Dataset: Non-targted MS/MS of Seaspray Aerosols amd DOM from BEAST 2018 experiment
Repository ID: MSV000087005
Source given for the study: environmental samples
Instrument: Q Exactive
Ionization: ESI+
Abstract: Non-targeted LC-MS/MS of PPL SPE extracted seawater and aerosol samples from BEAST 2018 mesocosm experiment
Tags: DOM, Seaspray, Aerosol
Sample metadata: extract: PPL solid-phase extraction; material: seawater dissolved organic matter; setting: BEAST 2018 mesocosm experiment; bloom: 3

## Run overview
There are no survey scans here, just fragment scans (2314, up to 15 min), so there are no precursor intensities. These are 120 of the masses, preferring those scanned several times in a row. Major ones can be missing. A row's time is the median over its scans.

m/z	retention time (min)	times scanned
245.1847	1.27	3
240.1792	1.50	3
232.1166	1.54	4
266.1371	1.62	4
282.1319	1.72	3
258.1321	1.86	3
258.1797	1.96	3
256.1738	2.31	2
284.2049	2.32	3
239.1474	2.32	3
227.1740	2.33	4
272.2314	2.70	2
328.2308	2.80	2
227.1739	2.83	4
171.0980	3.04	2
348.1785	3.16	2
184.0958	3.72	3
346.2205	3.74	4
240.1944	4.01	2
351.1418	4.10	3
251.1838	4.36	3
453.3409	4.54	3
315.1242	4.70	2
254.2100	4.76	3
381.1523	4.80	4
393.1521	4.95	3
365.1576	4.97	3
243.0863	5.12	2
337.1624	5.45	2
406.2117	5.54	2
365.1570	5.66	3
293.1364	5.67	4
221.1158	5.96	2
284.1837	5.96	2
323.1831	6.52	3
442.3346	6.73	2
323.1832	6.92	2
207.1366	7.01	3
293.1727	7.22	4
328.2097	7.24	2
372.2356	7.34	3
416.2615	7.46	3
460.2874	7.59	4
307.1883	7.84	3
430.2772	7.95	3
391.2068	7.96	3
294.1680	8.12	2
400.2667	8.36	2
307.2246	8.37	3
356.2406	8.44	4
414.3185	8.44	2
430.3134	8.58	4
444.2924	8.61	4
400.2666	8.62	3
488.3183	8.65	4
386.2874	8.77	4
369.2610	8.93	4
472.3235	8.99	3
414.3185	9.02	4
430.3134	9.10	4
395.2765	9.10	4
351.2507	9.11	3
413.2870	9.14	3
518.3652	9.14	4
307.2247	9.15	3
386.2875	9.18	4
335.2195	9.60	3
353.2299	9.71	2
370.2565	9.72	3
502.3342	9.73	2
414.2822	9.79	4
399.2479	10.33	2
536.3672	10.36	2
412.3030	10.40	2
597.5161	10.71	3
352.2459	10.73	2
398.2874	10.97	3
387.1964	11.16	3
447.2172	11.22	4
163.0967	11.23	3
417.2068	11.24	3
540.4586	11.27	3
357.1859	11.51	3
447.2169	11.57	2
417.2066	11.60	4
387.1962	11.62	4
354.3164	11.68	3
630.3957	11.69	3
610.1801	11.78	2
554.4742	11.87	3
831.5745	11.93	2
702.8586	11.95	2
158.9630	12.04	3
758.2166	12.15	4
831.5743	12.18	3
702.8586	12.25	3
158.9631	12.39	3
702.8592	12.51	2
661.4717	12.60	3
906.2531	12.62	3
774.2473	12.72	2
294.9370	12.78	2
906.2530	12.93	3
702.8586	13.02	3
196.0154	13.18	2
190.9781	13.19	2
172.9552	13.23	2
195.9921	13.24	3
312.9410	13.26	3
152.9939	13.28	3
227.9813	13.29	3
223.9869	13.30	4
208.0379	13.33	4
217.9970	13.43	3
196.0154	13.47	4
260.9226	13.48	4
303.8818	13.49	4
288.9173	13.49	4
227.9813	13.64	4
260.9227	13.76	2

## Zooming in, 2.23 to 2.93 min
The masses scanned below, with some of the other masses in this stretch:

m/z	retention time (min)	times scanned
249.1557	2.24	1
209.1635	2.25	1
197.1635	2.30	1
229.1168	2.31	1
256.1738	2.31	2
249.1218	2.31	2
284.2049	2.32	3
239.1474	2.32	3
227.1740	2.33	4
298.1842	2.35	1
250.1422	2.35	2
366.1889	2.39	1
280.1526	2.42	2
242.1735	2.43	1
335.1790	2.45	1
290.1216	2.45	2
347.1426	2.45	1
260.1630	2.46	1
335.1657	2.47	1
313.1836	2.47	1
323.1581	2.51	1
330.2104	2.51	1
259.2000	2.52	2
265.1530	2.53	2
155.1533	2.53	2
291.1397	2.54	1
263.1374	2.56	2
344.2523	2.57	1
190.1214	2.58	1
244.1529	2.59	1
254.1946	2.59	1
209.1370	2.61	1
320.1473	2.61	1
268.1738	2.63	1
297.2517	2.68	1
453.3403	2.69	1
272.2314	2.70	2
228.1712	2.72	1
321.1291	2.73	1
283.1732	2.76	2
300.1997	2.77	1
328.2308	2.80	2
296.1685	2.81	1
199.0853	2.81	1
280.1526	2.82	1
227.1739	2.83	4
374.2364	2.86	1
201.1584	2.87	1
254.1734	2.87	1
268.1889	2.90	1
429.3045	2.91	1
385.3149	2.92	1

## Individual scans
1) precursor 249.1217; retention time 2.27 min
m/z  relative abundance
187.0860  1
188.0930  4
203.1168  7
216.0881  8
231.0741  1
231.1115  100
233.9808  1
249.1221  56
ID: C13H17N2O3+; most likely C13H16N2O3 as [M+H]+. No structure assigned.
Assigned peaks: 249.1221 precursor; 231.1115 C13H15N2O2+ (H2O lost); 203.1168 C12H15N2O+ (CH2O2 lost)
Structure candidates for C13H16N2O3 [M+H]+, most likely first: Cc1c(N)c(O)c2c(C)c3n(c2c1O)CCC3O, p=5%; Cc1c(CO)c2c(n1C)C(=O)C=C(N(C)C)C2=O, p=5%; CC1=C(N2CC2)C(=O)C(CCO)=C(N2CC2)C1=O, p=3%; something else, p=87%

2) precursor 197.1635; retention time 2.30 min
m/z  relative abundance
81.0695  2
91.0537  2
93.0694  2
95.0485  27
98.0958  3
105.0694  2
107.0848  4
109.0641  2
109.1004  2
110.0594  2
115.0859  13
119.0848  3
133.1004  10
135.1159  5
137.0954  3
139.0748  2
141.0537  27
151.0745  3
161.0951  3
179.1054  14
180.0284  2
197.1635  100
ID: Ion formula probably C11H21N2O+.
Assigned peaks: 197.1635 precursor; 137.0954 C9H13O+ (C2H8N2 lost); 135.1159 C10H15+ (CH6N2O lost); 133.1004 C10H13+; 119.0848 C9H11+; 115.0859 C5H11N2O+ (C6H10 lost); 110.0594 C6H8NO+ (C5H13N lost); 109.1004 C8H13+ (C3H8N2O lost); 109.0641 C7H9O+ (C4H12N2 lost); 107.0848 C8H11+ (C3H10N2O lost); 105.0694 C8H9+; 98.0958 C6H12N+ (C5H9NO lost); 95.0485 C6H7O+; 93.0694 C7H9+; 91.0537 C7H7+; 81.0695 C6H9+

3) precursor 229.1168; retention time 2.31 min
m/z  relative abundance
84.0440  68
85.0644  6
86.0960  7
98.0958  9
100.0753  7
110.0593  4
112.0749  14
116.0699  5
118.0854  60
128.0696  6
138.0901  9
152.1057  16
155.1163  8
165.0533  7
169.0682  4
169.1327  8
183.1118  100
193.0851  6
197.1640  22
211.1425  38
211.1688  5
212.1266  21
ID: Tentatively Pyroglutamylvaline, CC(C)C(NC(=O)C1CCC(=O)N1)C(=O)O or a related isomer (C10H16N2O4, [M+H]+).
Assigned peaks: 183.1118 C9H15N2O2+ (CH2O2 lost); 165.0533 C9H9O3+; 155.1163 C8H15N2O+ (C2H2O3 lost); 152.1057 C9H14NO+ (CH3NO3 lost); 138.0901 C8H12NO+ (C2H5NO3 lost); 128.0696 C6H10NO2+; 118.0854 C5H12NO2+; 116.0699 C5H10NO2+; 112.0749 C6H10NO+; 110.0593 C6H8NO+; 100.0753 C5H10NO+; 98.0958 C6H12N+; 86.0960 C5H12N+; 85.0644 C5H9O+; 84.0440 C4H6NO+
Structure candidates for C10H16N2O4 [M+H]+, most likely first: Pyroglutamylvaline, CC(C)C(NC(=O)C1CCC(=O)N1)C(=O)O, p=20%; something else, p=80%

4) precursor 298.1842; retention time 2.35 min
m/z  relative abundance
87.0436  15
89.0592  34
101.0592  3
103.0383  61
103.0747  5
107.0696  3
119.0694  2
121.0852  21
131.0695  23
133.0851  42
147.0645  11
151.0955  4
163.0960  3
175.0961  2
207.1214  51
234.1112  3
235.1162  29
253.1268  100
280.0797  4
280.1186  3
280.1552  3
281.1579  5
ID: C12H28NO7+; most likely C12H24O7 as [M+NH4]+. No structure assigned. Class: Carboxylic acids and derivatives.
Assigned peaks: 281.1579 C12H25O7+ (NH3 lost); 253.1268 C10H21O7+ (C2H7N lost); 235.1162 C10H19O6+; 207.1214 C9H19O5+ (C3H9NO2 lost); 151.0955 C6H15O4+; 147.0645 C6H11O4+; 133.0851 C6H13O3+; 131.0695 C6H11O3+; 121.0852 C5H13O3+; 103.0747 C5H11O2+; 103.0383 C4H7O3+; 89.0592 C4H9O2+; 87.0436 C4H7O2+
Structure candidates for C12H24O7 [M+NH4]+, most likely first: CCOC(=O)COCCOCCOCCOCCO, p=48%; something else, p=52%

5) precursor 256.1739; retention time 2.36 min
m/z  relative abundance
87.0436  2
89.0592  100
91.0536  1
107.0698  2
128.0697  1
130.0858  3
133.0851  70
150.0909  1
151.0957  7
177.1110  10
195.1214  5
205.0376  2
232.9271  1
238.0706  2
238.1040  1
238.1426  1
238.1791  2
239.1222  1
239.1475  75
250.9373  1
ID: Best structure, with high confidence: pentaethylene glycol, OCCOCCOCCOCCOCCO (C10H22O6, [M+NH4]+).
Assigned peaks: 239.1475 C10H23O6+ (NH3 lost); 195.1214 C8H19O5+ (C2H7NO lost); 177.1110 C8H17O4+; 151.0957 C6H15O4+; 133.0851 C6H13O3+; 89.0592 C4H9O2+
Structure candidates for C10H22O6 [M+NH4]+, most likely first: pentaethylene glycol, OCCOCCOCCOCCOCCO, p=91%; something else, p=9%

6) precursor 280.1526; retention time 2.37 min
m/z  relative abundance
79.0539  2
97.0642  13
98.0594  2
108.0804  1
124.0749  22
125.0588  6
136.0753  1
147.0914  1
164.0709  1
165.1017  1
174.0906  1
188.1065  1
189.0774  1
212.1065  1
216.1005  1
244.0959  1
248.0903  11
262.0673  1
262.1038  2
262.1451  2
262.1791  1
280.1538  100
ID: The ion is C15H22NO4+.
Assigned peaks: 280.1538 precursor; 212.1065 C14H14NO+; 188.1065 C12H14NO+ (C3H8O3 lost); 125.0588 C7H9O2+; 124.0749 C7H10NO+; 98.0594 C5H8NO+; 97.0642 C6H9O+; 79.0539 C6H7+

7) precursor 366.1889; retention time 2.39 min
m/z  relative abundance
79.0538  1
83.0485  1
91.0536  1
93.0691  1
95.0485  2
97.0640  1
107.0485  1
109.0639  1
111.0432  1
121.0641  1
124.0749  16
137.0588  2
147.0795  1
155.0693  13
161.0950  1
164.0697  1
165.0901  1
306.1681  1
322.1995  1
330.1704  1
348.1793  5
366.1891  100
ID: Ion formula probably C19H28NO6+.
Assigned peaks: 366.1891 precursor; 348.1793 C19H26NO5+ (H2O lost); 322.1995 C18H28NO4+ (CO2 lost); 306.1681 C17H24NO4+ (C2H4O2 lost); 165.0901 C10H13O2+; 164.0697 C9H10NO2+; 161.0950 C11H13O+; 155.0693 C8H11O3+; 147.0795 C10H11O+; 137.0588 C8H9O2+; 124.0749 C7H10NO+; 121.0641 C8H9O+; 111.0432 C6H7O2+; 109.0639 C7H9O+; 107.0485 C7H7O+; 97.0640 C6H9O+; 95.0485 C6H7O+; 93.0691 C7H9+; 91.0536 C7H7+; 83.0485 C5H7O+; 79.0538 C6H7+

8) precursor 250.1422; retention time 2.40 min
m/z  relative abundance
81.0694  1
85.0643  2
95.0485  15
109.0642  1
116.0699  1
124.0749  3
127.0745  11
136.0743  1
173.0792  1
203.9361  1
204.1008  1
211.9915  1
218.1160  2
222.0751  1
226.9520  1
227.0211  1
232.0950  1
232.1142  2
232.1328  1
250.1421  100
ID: The ion is C14H20NO3+.
Assigned peaks: 250.1421 precursor; 218.1160 C13H16NO2+ (CH4O lost); 204.1008 C12H14NO2+ (C2H6O lost); 136.0743 C8H10NO+; 127.0745 C7H11O2+; 124.0749 C7H10NO+; 109.0642 C7H9O+; 95.0485 C6H7O+; 85.0643 C5H9O+; 81.0694 C6H9+

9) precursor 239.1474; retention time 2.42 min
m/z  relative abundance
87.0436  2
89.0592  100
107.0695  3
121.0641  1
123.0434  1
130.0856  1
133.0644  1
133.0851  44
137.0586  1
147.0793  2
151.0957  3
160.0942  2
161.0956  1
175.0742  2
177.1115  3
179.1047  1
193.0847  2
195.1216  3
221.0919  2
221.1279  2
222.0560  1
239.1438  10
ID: Comes out with scan 5, and together they fit one molecule, C10H22O6, as [M+NH4]+ there and [M+H]+ here. The ion is then C10H23O6+.
Assigned peaks: 133.0851 C6H13O3+; 89.0592 C4H9O2+

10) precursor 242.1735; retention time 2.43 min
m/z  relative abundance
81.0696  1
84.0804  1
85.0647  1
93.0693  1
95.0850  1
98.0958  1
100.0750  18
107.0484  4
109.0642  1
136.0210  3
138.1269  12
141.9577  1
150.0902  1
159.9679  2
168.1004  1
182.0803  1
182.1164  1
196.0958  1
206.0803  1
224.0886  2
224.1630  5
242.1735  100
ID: C13H24NO3+; most likely C13H23NO3 as [M+H]+. No structure assigned.
Assigned peaks: 242.1735 precursor; 224.1630 C13H22NO2+ (H2O lost); 138.1269 C9H16N+; 107.0484 C7H7O+; 100.0750 C5H10NO+; 98.0958 C6H12N+; 95.0850 C7H11+; 93.0693 C7H9+; 85.0647 C5H9O+; 84.0804 C5H10N+; 81.0696 C6H9+

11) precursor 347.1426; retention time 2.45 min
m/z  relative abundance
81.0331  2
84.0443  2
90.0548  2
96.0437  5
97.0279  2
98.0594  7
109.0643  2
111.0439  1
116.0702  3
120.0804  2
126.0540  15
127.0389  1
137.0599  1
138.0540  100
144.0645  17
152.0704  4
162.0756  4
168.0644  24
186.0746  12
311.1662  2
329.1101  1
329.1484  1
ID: Tentatively (NAM)-A, CC(=O)NC1C(O)OC(CO)C(O)C1OC(C)C(=O)NC(C)C(=O)O (C14H24N2O9, [M+H-H2O]+). Class: Organooxygen compounds.
Assigned peaks: 186.0746 C8H12NO4+; 168.0644 C8H10NO3+; 162.0756 C6H12NO4+; 152.0704 C8H10NO2+; 144.0645 C6H10NO3+; 138.0540 C7H8NO2+; 126.0540 C6H8NO2+; 98.0594 C5H8NO+; 96.0437 C5H6NO+
Structure candidates for C14H24N2O9 [M+H-H2O]+, most likely first: (NAM)-A, CC(=O)NC1C(O)OC(CO)C(O)C1OC(C)C(=O)NC(C)C(=O)O, p=51%; something else, p=49%

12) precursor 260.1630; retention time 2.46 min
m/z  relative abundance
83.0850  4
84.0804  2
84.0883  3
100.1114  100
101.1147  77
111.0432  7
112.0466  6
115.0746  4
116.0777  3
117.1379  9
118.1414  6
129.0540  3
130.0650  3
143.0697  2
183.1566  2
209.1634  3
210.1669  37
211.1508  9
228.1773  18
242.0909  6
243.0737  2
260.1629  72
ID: Small ions: 117.1379 C6H17N2+, 111.0432 C6H7O2+, 100.1114 C6H14N+. No formula scored well. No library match.

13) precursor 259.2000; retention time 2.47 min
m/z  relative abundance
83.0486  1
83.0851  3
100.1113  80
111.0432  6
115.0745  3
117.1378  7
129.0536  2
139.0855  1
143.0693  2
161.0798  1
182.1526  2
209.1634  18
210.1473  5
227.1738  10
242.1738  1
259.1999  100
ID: C13H27N2O3+; most likely C13H26N2O3 as [M+H]+. No structure assigned. Class: Fatty Acyls.
Assigned peaks: 259.1999 precursor; 227.1738 C12H23N2O2+ (CH4O lost); 210.1473 C12H20NO2+; 209.1634 C12H21N2O+; 117.1378 C6H17N2+; 111.0432 C6H7O2+; 100.1113 C6H14N+
Structure candidates for C13H26N2O3 [M+H]+, most likely first: methyl 6-(6-aminohexylamino)-6-oxohexanoate, COC(=O)CCCCC(=O)NCCCCCCN, p=45%; 7-(6-aminohexylamino)-7-oxoheptanoic acid, NCCCCCCNC(=O)CCCCCC(=O)O, p=18%; something else, p=37%

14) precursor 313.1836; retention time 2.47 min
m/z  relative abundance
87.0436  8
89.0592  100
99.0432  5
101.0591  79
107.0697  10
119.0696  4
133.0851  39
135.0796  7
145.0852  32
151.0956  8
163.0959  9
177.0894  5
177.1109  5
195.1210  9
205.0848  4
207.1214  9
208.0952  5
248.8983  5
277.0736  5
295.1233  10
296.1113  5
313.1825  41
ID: C13H29O8+; most likely C13H28O8 as [M+H]+. No structure assigned. Class: Glycerolipids.
Assigned peaks: 313.1825 precursor; 207.1214 C9H19O5+; 195.1210 C8H19O5+; 177.1109 C8H17O4+; 163.0959 C7H15O4+; 151.0956 C6H15O4+; 145.0852 C7H13O3+; 135.0796 C9H11O+; 133.0851 C6H13O3+; 119.0696 C5H11O3+; 107.0697 C4H11O3+; 101.0591 C5H9O2+; 99.0432 C5H7O2+; 89.0592 C4H9O2+; 87.0436 C4H7O2+

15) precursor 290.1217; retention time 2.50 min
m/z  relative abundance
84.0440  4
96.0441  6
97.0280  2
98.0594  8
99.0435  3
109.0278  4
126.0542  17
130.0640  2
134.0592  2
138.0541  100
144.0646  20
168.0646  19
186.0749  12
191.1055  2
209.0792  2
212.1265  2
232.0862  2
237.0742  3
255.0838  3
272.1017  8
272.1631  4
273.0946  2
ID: The ion is C12H20NO7+. Class: Organooxygen compounds.
Assigned peaks: 186.0749 C8H12NO4+; 168.0646 C8H10NO3+; 144.0646 C6H10NO3+; 138.0541 C7H8NO2+; 126.0542 C6H8NO2+; 98.0594 C5H8NO+; 96.0441 C5H6NO+; 84.0440 C4H6NO+

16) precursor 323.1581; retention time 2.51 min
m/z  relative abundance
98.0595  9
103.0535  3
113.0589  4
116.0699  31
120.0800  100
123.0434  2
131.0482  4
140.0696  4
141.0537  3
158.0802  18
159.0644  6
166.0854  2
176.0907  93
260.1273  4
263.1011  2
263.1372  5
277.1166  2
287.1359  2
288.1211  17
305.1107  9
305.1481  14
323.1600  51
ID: C16H23N2O5+; most likely C16H22N2O5 as [M+H]+. No structure assigned. Class: Carboxylic acids and derivatives.
Assigned peaks: 323.1600 precursor; 305.1481 C16H21N2O4+ (H2O lost); 288.1211 C16H18NO4+ (H2O + NH3 lost); 263.1372 C14H19N2O3+ (C2H4O2 lost); 176.0907 C7H14NO4+; 159.0644 C7H11O4+; 158.0802 C7H12NO3+; 140.0696 C7H10NO2+; 131.0482 C9H7O+; 120.0800 C8H10N+; 116.0699 C5H10NO2+; 98.0595 C5H8NO+

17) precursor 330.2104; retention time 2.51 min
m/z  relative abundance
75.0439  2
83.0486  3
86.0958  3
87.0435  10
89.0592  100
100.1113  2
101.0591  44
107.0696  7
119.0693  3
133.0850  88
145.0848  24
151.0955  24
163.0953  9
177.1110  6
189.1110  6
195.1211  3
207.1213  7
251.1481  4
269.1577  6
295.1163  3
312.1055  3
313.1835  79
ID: Comes out with scan 14, and together they fit one molecule, C13H28O8, as [M+H]+ there and [M+NH4]+ here. The ion is then C13H32NO8+.
Assigned peaks: 313.1835 C13H29O8+ (NH3 lost); 269.1577 C11H25O7+ (C2H7NO lost); 251.1481 C11H23O6+; 177.1110 C8H17O4+; 163.0953 C7H15O4+; 151.0955 C6H15O4+; 145.0848 C7H13O3+; 133.0850 C6H13O3+; 107.0696 C4H11O3+; 101.0591 C5H9O2+; 89.0592 C4H9O2+; 87.0435 C4H7O2+
Structure candidates for C13H28O8 [M+NH4]+, most likely first: OCCOCCOCCOCC(O)COCCOCCO (in silico), p=7%; OCCOCCOCCOCCOCC(O)COCCO (in silico), p=4%; pentaerythritol ethoxylate (3/4 EO/OH), OCCOCC(COCCO)(COCCO)COCCO, p=3%; something else, p=86%

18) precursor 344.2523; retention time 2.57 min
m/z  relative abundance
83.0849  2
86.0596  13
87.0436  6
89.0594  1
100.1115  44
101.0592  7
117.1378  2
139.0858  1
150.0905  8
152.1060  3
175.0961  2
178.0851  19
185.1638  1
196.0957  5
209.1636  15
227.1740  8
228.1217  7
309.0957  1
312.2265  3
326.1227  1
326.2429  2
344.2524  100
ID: C17H34N3O4+; most likely C17H33N3O4 as [M+H]+. No structure assigned.
Assigned peaks: 344.2524 precursor; 312.2265 C16H30N3O3+ (CH4O lost); 228.1217 C11H18NO4+; 227.1740 C12H23N2O2+; 209.1636 C12H21N2O+; 178.0851 C10H12NO2+; 152.1060 C9H14NO+; 150.0905 C9H12NO+; 117.1378 C6H17N2+; 101.0592 C5H9O2+; 100.1115 C6H14N+; 87.0436 C4H7O2+; 86.0596 C4H8NO+

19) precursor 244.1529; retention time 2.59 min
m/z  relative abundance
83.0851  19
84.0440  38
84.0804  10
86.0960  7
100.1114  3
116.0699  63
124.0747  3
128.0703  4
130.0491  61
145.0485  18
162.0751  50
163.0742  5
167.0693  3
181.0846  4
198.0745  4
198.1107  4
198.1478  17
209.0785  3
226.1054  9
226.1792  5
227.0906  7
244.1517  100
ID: The ion is C12H22NO4+.
Assigned peaks: 244.1517 precursor; 198.1478 C11H20NO2+ (CH2O2 lost); 198.1107 C10H16NO3+ (C2H6O lost); 181.0846 C10H13O3+; 167.0693 C9H11O3+; 163.0742 C10H11O2+; 162.0751 C6H12NO4+ (C6H10 lost); 145.0485 C6H9O4+ (C6H13N lost); 130.0491 C5H8NO3+; 128.0703 C6H10NO2+; 124.0747 C7H10NO+; 116.0699 C5H10NO2+; 100.1114 C6H14N+; 86.0960 C5H12N+; 84.0804 C5H10N+; 84.0440 C4H6NO+; 83.0851 C6H11+

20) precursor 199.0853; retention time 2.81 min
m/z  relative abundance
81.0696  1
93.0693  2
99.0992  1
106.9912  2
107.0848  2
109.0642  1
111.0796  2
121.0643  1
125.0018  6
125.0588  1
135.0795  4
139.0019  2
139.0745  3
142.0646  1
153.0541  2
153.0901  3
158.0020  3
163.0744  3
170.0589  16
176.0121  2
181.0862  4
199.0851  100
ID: Ion formula probably C12H11N2O+. This spectrum alone may not be enough to confirm it.

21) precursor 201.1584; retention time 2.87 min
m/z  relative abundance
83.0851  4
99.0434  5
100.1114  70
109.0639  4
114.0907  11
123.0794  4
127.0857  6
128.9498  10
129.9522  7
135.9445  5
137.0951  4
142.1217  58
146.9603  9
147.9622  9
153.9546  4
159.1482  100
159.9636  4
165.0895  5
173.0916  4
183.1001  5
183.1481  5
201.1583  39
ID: Tentatively N,n'-diacetyl-1,6-diaminohexane, CC(=O)NCCCCCCNC(C)=O (C10H20N2O2, [M+H]+). Class: Carboxylic acids and derivatives.
Assigned peaks: 201.1583 precursor; 183.1481 C10H19N2O+ (H2O lost); 159.1482 C8H19N2O+ (C2H2O lost); 142.1217 C8H16NO+ (C2H5NO lost); 127.0857 C6H11N2O+ (C4H10O lost); 114.0907 C6H12NO+ (C4H9NO lost); 100.1114 C6H14N+; 99.0434 C5H7O2+; 83.0851 C6H11+
Structure candidates for C10H20N2O2 [M+H]+, most likely first: N,n'-diacetyl-1,6-diaminohexane, CC(=O)NCCCCCCNC(C)=O, p=58%; something else, p=42%

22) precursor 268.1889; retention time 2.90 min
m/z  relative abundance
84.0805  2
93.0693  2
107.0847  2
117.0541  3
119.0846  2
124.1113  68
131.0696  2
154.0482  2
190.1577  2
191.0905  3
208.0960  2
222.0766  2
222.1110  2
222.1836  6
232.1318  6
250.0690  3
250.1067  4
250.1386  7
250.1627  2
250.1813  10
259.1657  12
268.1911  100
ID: Tentative formulas, best first: C15H26NO3+ 0.88. The first would be C15H25NO3 as [M+H]+. Assuming C15H26NO3+: assigned ions: 222.1836 C14H24NO+, 124.1113 C8H14N+, 117.0541 C5H9O3+. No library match.

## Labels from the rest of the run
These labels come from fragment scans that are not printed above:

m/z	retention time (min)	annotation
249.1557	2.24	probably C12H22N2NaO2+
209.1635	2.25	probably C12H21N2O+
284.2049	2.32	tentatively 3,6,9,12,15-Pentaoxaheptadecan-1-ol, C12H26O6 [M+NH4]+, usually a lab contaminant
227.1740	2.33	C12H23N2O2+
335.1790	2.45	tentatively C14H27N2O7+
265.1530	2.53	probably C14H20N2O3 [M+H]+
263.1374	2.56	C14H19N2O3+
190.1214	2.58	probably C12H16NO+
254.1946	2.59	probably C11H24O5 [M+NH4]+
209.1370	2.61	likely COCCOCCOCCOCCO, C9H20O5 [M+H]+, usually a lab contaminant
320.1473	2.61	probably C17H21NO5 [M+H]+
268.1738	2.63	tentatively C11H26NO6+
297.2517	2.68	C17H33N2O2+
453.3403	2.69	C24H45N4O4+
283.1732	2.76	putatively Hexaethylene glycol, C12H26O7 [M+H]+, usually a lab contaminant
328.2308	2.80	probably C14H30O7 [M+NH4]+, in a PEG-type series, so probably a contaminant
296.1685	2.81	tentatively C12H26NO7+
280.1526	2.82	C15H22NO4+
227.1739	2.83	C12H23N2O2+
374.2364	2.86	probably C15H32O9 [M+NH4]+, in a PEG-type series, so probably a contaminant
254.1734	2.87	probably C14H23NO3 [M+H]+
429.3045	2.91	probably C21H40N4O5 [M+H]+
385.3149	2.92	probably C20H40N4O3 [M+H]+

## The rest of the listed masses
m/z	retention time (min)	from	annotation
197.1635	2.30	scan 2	tentatively C11H21N2O+
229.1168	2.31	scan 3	tentatively Pyroglutamylvaline or an isomer, C10H16N2O4 [M+H]+
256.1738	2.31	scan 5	pentaethylene glycol, C10H22O6 [M+NH4]+, usually a lab contaminant
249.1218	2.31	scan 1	probably C13H16N2O3 [M+H]+
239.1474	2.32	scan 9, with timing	probably [M+H]+ of the molecule that gives 256.1738 (pentaethylene glycol), usually a lab contaminant
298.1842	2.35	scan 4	probably C12H24O7 [M+NH4]+
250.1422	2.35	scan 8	C14H20NO3+
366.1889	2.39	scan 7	tentatively C19H28NO6+
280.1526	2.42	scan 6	C15H22NO4+
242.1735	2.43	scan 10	probably C13H23NO3 [M+H]+
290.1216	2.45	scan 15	C12H20NO7+
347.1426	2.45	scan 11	tentatively (NAM)-A, C14H24N2O9 [M+H-H2O]+
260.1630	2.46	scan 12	unassigned
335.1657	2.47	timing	probably [M+Na]+ of the molecule that gives 313.1836 (C13H28O8)
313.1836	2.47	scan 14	probably C13H28O8 [M+H]+
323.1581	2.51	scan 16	probably C16H22N2O5 [M+H]+
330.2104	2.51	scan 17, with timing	probably [M+NH4]+ of the molecule that gives 313.1836 (C13H28O8)
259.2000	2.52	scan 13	probably C13H26N2O3 [M+H]+
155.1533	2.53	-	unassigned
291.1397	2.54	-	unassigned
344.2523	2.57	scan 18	probably C17H33N3O4 [M+H]+
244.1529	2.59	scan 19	C12H22NO4+
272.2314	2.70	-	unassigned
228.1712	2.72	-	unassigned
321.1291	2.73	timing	probably [M+K]+ of the molecule that gives 283.1732 (putatively Hexaethylene glycol), usually a lab contaminant
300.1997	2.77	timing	probably [M+NH4]+ of the molecule that gives 283.1732 (putatively Hexaethylene glycol), usually a lab contaminant
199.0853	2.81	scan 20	tentatively C12H11N2O+
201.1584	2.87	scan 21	tentatively N,n'-diacetyl-1,6-diaminohexane, C10H20N2O2 [M+H]+
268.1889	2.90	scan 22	unassigned

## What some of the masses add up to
- At 2.31 min, 2 masses probably come from one molecule, pentaethylene glycol (C10H22O6), usually a lab contaminant: 256.1738 [M+NH4]+ and 239.1474 [M+H]+.
- At 2.47 min, 3 masses probably come from one molecule, C13H28O8: 313.1836 [M+H]+, 335.1657 [M+Na]+ and 330.2104 [M+NH4]+.
- At 2.76 min, 3 masses probably come from one molecule, putatively Hexaethylene glycol (C12H26O7), usually a lab contaminant: 283.1732 [M+H]+, 300.1997 [M+NH4]+ and 321.1291 [M+K]+.